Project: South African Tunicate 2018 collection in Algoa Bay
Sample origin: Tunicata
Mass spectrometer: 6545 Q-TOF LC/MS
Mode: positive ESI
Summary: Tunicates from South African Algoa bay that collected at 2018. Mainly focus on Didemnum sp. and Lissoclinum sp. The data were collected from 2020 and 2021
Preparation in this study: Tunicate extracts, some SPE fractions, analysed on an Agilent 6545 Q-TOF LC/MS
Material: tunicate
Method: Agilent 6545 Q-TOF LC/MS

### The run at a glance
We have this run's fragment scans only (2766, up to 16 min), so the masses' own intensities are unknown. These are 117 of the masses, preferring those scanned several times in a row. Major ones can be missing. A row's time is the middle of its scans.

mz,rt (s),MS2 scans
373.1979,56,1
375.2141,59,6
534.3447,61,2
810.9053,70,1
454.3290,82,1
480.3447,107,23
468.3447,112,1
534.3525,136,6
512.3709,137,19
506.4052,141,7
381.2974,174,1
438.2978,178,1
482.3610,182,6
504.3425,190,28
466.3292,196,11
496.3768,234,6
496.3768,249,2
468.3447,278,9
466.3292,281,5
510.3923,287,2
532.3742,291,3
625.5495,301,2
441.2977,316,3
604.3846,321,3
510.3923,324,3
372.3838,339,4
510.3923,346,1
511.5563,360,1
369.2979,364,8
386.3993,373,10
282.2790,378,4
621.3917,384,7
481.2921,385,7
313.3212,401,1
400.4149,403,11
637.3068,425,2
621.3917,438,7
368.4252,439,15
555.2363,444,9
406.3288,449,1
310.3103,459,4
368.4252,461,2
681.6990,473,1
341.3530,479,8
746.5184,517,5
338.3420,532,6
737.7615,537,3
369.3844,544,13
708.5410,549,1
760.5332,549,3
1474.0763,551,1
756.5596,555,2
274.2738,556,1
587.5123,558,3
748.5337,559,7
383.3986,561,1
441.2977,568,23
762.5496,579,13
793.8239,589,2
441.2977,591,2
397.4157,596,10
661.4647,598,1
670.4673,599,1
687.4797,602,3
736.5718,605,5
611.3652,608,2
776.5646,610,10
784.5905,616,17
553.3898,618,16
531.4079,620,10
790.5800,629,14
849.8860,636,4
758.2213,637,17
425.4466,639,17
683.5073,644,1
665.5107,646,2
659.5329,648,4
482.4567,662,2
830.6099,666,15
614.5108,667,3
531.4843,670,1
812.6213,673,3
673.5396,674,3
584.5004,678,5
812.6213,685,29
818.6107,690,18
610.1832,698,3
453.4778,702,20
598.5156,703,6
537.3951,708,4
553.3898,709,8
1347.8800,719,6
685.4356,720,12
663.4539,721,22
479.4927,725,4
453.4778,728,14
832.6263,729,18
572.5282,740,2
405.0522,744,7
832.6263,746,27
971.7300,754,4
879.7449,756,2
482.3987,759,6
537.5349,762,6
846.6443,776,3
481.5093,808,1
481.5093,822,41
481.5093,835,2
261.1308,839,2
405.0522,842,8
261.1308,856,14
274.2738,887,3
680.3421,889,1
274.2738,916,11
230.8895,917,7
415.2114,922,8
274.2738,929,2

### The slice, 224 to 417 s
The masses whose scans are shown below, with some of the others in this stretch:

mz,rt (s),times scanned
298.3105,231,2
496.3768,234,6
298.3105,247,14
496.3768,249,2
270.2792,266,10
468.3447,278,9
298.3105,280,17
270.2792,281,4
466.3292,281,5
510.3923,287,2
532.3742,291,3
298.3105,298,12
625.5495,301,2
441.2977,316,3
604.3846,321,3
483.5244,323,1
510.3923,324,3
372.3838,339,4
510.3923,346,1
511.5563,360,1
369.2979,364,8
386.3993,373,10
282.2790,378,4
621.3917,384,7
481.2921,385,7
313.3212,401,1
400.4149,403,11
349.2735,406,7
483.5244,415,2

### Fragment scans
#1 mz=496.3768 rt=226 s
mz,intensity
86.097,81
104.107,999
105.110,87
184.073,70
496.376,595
Probably LPC O-17:0, C25H54NO6P, as [M+H]+. Confidence 0.78.

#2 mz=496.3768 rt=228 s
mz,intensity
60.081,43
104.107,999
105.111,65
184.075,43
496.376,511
Probably LPC O-17:0, C25H54NO6P, as [M+H]+. Confidence 0.79.

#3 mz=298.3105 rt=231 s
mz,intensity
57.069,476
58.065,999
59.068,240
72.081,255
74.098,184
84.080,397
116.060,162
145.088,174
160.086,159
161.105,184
Likely formula C19H39NO ([M+H]+, ion C19H40NO+). This scan alone may not settle the call. Confidence 0.75.
Ranked candidates for C19H39NO [M+H]+: Tridemorph, CCCCCCCCCCCCCN1CC(C)OC(C)C1 (0.14) | other (0.86)

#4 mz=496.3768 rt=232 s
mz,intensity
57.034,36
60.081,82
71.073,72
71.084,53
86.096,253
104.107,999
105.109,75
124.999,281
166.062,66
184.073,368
A weak lead: LPC O-17:0, C25H54NO6P, [M+H]+. Confidence 0.66.

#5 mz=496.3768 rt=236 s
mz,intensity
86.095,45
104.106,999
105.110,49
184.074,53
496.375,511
Probably LPC O-17:0, C25H54NO6P, as [M+H]+. Confidence 0.79.

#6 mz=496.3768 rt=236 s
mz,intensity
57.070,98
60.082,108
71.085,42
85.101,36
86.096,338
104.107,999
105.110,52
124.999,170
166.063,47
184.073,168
A weak lead: LPC O-17:0, C25H54NO6P, [M+H]+. Confidence 0.66.

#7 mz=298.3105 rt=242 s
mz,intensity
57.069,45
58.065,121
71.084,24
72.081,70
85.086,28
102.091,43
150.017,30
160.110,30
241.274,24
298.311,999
Likely formula C19H39NO ([M+H]+, ion C19H40NO+). Confidence 0.80.

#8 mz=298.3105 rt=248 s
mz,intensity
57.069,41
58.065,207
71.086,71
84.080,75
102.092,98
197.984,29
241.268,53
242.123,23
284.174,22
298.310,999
Ion formula C19H40NO+; adduct and structure open. This scan alone may not settle the call. Confidence 0.97.
Ranked candidates for C19H40NO [M]+: dimethyl-(oxiran-2-ylmethyl)-tetradecylazanium, CCCCCCCCCCCCCC[N+](C)(C)CC1CO1 (0.12) | other (0.88)

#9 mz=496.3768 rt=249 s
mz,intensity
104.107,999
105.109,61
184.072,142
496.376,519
Probably LPC O-17:0, C25H54NO6P, as [M+H]+. Confidence 0.72.

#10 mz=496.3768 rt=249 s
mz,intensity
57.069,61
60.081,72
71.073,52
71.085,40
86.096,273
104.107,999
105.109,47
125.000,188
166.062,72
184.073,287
A weak lead: LPC O-17:0, C25H54NO6P, [M+H]+. Confidence 0.67.

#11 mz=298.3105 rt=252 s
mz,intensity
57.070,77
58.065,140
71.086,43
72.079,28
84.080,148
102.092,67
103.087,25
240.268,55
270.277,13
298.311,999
Ion formula C19H40NO+; adduct and structure open. Confidence 0.99.
Ranked candidates for C19H40NO [M]+: dimethyl-(oxiran-2-ylmethyl)-tetradecylazanium, CCCCCCCCCCCCCC[N+](C)(C)CC1CO1 (0.13) | other (0.87)

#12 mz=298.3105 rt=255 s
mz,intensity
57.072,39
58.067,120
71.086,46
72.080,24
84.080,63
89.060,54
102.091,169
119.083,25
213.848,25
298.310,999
Ion formula C19H40NO+; adduct and structure open. This scan alone may not settle the call. Confidence 0.98.

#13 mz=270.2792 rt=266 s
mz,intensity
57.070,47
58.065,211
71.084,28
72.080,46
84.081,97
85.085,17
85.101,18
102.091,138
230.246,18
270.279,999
Likely formula C17H36NO ([M]+, ion C17H36NO+). Confidence 0.88.
Ranked candidates for C17H36NO [M]+: dodecyl-[(E)-3-hydroxyprop-1-enyl]-dimethylazanium, CCCCCCCCCCCC[N+](C)(C)C=CCO (0.27) | dodecyl-dimethyl-(oxiran-2-ylmethyl)azanium, CCCCCCCCCCCC[N+](C)(C)CC1CO1 (0.10) | dodecyl-dimethyl-(2-oxopropyl)azanium, CCCCCCCCCCCC[N+](C)(C)CC(C)=O (0.04) | other (0.59)

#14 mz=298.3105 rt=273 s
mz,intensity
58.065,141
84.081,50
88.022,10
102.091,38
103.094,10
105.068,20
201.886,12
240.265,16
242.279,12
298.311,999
Ion formula C19H40NO+; adduct and structure open. This scan alone may not settle the call. Confidence 0.97.
Ranked candidates for C19H40NO [M]+: dimethyl-(oxiran-2-ylmethyl)-tetradecylazanium, CCCCCCCCCCCCCC[N+](C)(C)CC1CO1 (0.12) | other (0.88)

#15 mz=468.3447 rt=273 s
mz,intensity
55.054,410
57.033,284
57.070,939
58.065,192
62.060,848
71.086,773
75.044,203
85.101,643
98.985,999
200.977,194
Tentative composition C23H51NO6P+. Confidence 0.75.

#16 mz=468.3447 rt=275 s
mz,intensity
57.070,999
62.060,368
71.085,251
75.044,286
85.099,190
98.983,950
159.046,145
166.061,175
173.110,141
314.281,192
Tentative composition C23H51NO6P+. Confidence 0.69.

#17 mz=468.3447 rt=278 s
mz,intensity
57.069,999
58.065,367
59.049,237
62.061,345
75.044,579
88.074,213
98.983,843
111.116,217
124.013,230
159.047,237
Tentative composition C23H51NO6P+. Confidence 0.59.

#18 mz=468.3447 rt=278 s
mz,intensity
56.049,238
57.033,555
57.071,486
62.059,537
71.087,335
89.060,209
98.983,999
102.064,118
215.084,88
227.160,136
Tentative composition C23H51NO6P+. Confidence 0.64.

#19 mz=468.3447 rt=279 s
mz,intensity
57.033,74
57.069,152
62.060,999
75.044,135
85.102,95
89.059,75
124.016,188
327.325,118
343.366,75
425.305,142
Losses from the precursor: C2H8NO4P to 327.325. A weak lead: LPE O-18:0, C23H50NO6P, [M+H]+. Confidence 0.66.

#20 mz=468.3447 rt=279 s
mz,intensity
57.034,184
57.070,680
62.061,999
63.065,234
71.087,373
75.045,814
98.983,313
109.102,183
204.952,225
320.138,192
Likely formula C23H50NO6P ([M+H]+, ion C23H51NO6P+). Confidence 0.81.

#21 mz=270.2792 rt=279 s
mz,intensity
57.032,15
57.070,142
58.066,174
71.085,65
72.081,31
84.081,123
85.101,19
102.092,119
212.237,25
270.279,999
Likely formula C17H36NO ([M]+, ion C17H36NO+). Confidence 0.89.
Ranked candidates for C17H36NO [M]+: dodecyl-[(E)-3-hydroxyprop-1-enyl]-dimethylazanium, CCCCCCCCCCCC[N+](C)(C)C=CCO (0.27) | dodecyl-dimethyl-(oxiran-2-ylmethyl)azanium, CCCCCCCCCCCC[N+](C)(C)CC1CO1 (0.10) | dodecyl-dimethyl-(2-oxopropyl)azanium, CCCCCCCCCCCC[N+](C)(C)CC(C)=O (0.04) | other (0.59)

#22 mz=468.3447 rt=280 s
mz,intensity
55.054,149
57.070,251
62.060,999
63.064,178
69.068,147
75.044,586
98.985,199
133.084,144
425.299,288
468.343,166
Tentative composition C23H51NO6P+. Confidence 0.87.

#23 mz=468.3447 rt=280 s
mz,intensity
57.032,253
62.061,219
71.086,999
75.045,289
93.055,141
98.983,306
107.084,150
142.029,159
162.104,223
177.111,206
Tentative composition C23H51NO6P+. Confidence 0.71.

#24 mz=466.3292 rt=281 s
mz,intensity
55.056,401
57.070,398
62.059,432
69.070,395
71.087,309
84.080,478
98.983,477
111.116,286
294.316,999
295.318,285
A weak lead: LPE O-18:1, C23H48NO6P, [M+H]+. Confidence 0.57.

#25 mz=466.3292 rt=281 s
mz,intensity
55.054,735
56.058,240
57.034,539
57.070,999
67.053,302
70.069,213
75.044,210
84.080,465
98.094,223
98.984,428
Tentative composition C23H49NO6P+. Confidence 0.69.

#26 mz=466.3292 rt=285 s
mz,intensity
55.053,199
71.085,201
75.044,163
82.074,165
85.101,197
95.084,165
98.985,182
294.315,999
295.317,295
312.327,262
Probably LPE O-18:1, C23H48NO6P, as [M+H]+. Confidence 0.74.

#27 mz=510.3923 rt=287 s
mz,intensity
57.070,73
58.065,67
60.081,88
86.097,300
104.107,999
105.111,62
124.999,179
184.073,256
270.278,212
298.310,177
Likely formula C26H56NO6P ([M+H]+, ion C26H57NO6P+). Confidence 0.72. Likely class: Glycerophospholipids.

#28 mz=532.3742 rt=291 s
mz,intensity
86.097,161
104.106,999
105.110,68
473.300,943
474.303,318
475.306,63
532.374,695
Elutes with scan 27, and together they fit one molecule, C26H56NO6P, as [M+H]+ there and [M+Na]+ here. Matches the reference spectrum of LPC O-18:0: C26H56NO6P, ion [M+Na]+. Branching and the place of the chain on the backbone are not determined. Compound class: ether lysophosphatidylcholine.

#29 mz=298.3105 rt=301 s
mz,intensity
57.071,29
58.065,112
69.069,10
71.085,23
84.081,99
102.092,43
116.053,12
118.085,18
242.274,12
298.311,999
Ion formula C19H40NO+; adduct and structure open. Confidence 0.99.
Ranked candidates for C19H40NO [M]+: dimethyl-(oxiran-2-ylmethyl)-tetradecylazanium, CCCCCCCCCCCCCC[N+](C)(C)CC1CO1 (0.13) | other (0.87)

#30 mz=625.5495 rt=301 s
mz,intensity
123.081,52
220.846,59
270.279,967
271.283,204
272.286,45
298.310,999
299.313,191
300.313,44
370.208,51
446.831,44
Small ions: 123.081 C8H11O+. Formula candidates: C37H73N2O5+, score 0.09. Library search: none.

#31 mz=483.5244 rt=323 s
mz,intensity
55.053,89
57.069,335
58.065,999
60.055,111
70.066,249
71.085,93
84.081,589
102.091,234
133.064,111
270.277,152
Small ions: 84.081 C5H10N+, 71.085 C5H11+, 70.066 C4H8N+, 58.065 C3H8N+, 57.069 C4H9+. Possible markers: 84.081 (lysine or pipecolate immonium), 70.066 (proline immonium). Formula candidates: C31H67N2O+, score 0.50. Top candidate: [M+H]+ of C31H66N2O. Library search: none.

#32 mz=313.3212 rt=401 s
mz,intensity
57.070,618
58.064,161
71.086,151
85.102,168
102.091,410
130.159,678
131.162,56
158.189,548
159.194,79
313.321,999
Likely formula C19H40N2O ([M+H]+, ion C19H41N2O+). Confidence 0.95. Likely class: Organic carbonic acids and derivatives.
Ranked candidates for C19H40N2O [M+H]+: 1-decyl-3-octylurea, CCCCCCCCCCNC(=O)NCCCCCCCC (0.50) | other (0.50)

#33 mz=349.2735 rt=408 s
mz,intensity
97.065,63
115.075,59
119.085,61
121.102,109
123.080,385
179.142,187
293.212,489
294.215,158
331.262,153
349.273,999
Ion formula C22H37O3+; adduct and structure open. Confidence 0.99.

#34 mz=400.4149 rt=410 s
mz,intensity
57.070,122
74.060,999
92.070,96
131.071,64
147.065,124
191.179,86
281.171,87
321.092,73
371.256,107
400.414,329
Tentative composition C25H54NO2+. Confidence 0.69.

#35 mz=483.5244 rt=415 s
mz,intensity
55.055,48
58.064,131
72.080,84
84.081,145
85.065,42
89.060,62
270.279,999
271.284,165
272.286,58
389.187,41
Small ions: 89.060 C4H9O2+, 84.081 C5H10N+, 72.080 C4H10N+, 58.064 C3H8N+. Formula candidates: C31H67N2O+, score 0.48. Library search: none.

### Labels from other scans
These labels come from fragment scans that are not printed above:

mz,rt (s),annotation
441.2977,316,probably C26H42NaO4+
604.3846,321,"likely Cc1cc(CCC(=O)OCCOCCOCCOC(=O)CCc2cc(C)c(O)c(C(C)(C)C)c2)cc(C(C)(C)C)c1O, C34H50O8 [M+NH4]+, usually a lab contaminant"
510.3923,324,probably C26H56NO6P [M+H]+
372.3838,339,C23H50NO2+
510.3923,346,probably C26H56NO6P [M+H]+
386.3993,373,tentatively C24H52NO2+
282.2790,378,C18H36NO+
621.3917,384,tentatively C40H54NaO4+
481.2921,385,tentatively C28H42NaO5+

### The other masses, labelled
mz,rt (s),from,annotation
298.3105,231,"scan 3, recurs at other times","probably C19H39NO [M+H]+ (perhaps background, or a peak's tail)"
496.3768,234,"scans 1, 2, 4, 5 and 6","likely LPC O-17:0, C25H54NO6P [M+H]+"
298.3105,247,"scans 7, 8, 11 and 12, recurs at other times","probably C19H39NO [M+H]+ (perhaps background, or a peak's tail)"
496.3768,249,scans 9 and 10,"likely LPC O-17:0, C25H54NO6P [M+H]+"
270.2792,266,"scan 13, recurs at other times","probably C17H36NO [M]+ (perhaps background, or a peak's tail)"
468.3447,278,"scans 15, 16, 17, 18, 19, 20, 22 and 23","tentatively LPE O-18:0, C23H50NO6P [M+H]+"
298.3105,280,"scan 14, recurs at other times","probably C19H40NO+ (perhaps background, or a peak's tail)"
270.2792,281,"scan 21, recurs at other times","probably C17H36NO [M]+ (perhaps background, or a peak's tail)"
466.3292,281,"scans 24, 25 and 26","likely LPE O-18:1, C23H48NO6P [M+H]+"
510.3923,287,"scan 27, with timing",probably [M+H]+ of the molecule that gives 532.3742 (putatively LPC O-18:0)
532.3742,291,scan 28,"putatively LPC O-18:0, C26H56NO6P [M+Na]+"
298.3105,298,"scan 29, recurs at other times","C19H40NO+ (perhaps background, or a peak's tail)"
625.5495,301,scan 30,not assigned
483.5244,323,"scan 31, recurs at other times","not assigned (perhaps background, or a peak's tail)"
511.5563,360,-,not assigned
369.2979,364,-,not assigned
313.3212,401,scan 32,probably C19H40N2O [M+H]+
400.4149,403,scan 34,tentatively C25H54NO2+
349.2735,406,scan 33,C22H37O3+
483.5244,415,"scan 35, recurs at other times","not assigned (perhaps background, or a peak's tail)"

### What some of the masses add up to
- At 291 s, 2 masses probably come from one molecule, putatively LPC O-18:0 (C26H56NO6P): 532.3742 [M+Na]+ and 510.3923 [M+H]+.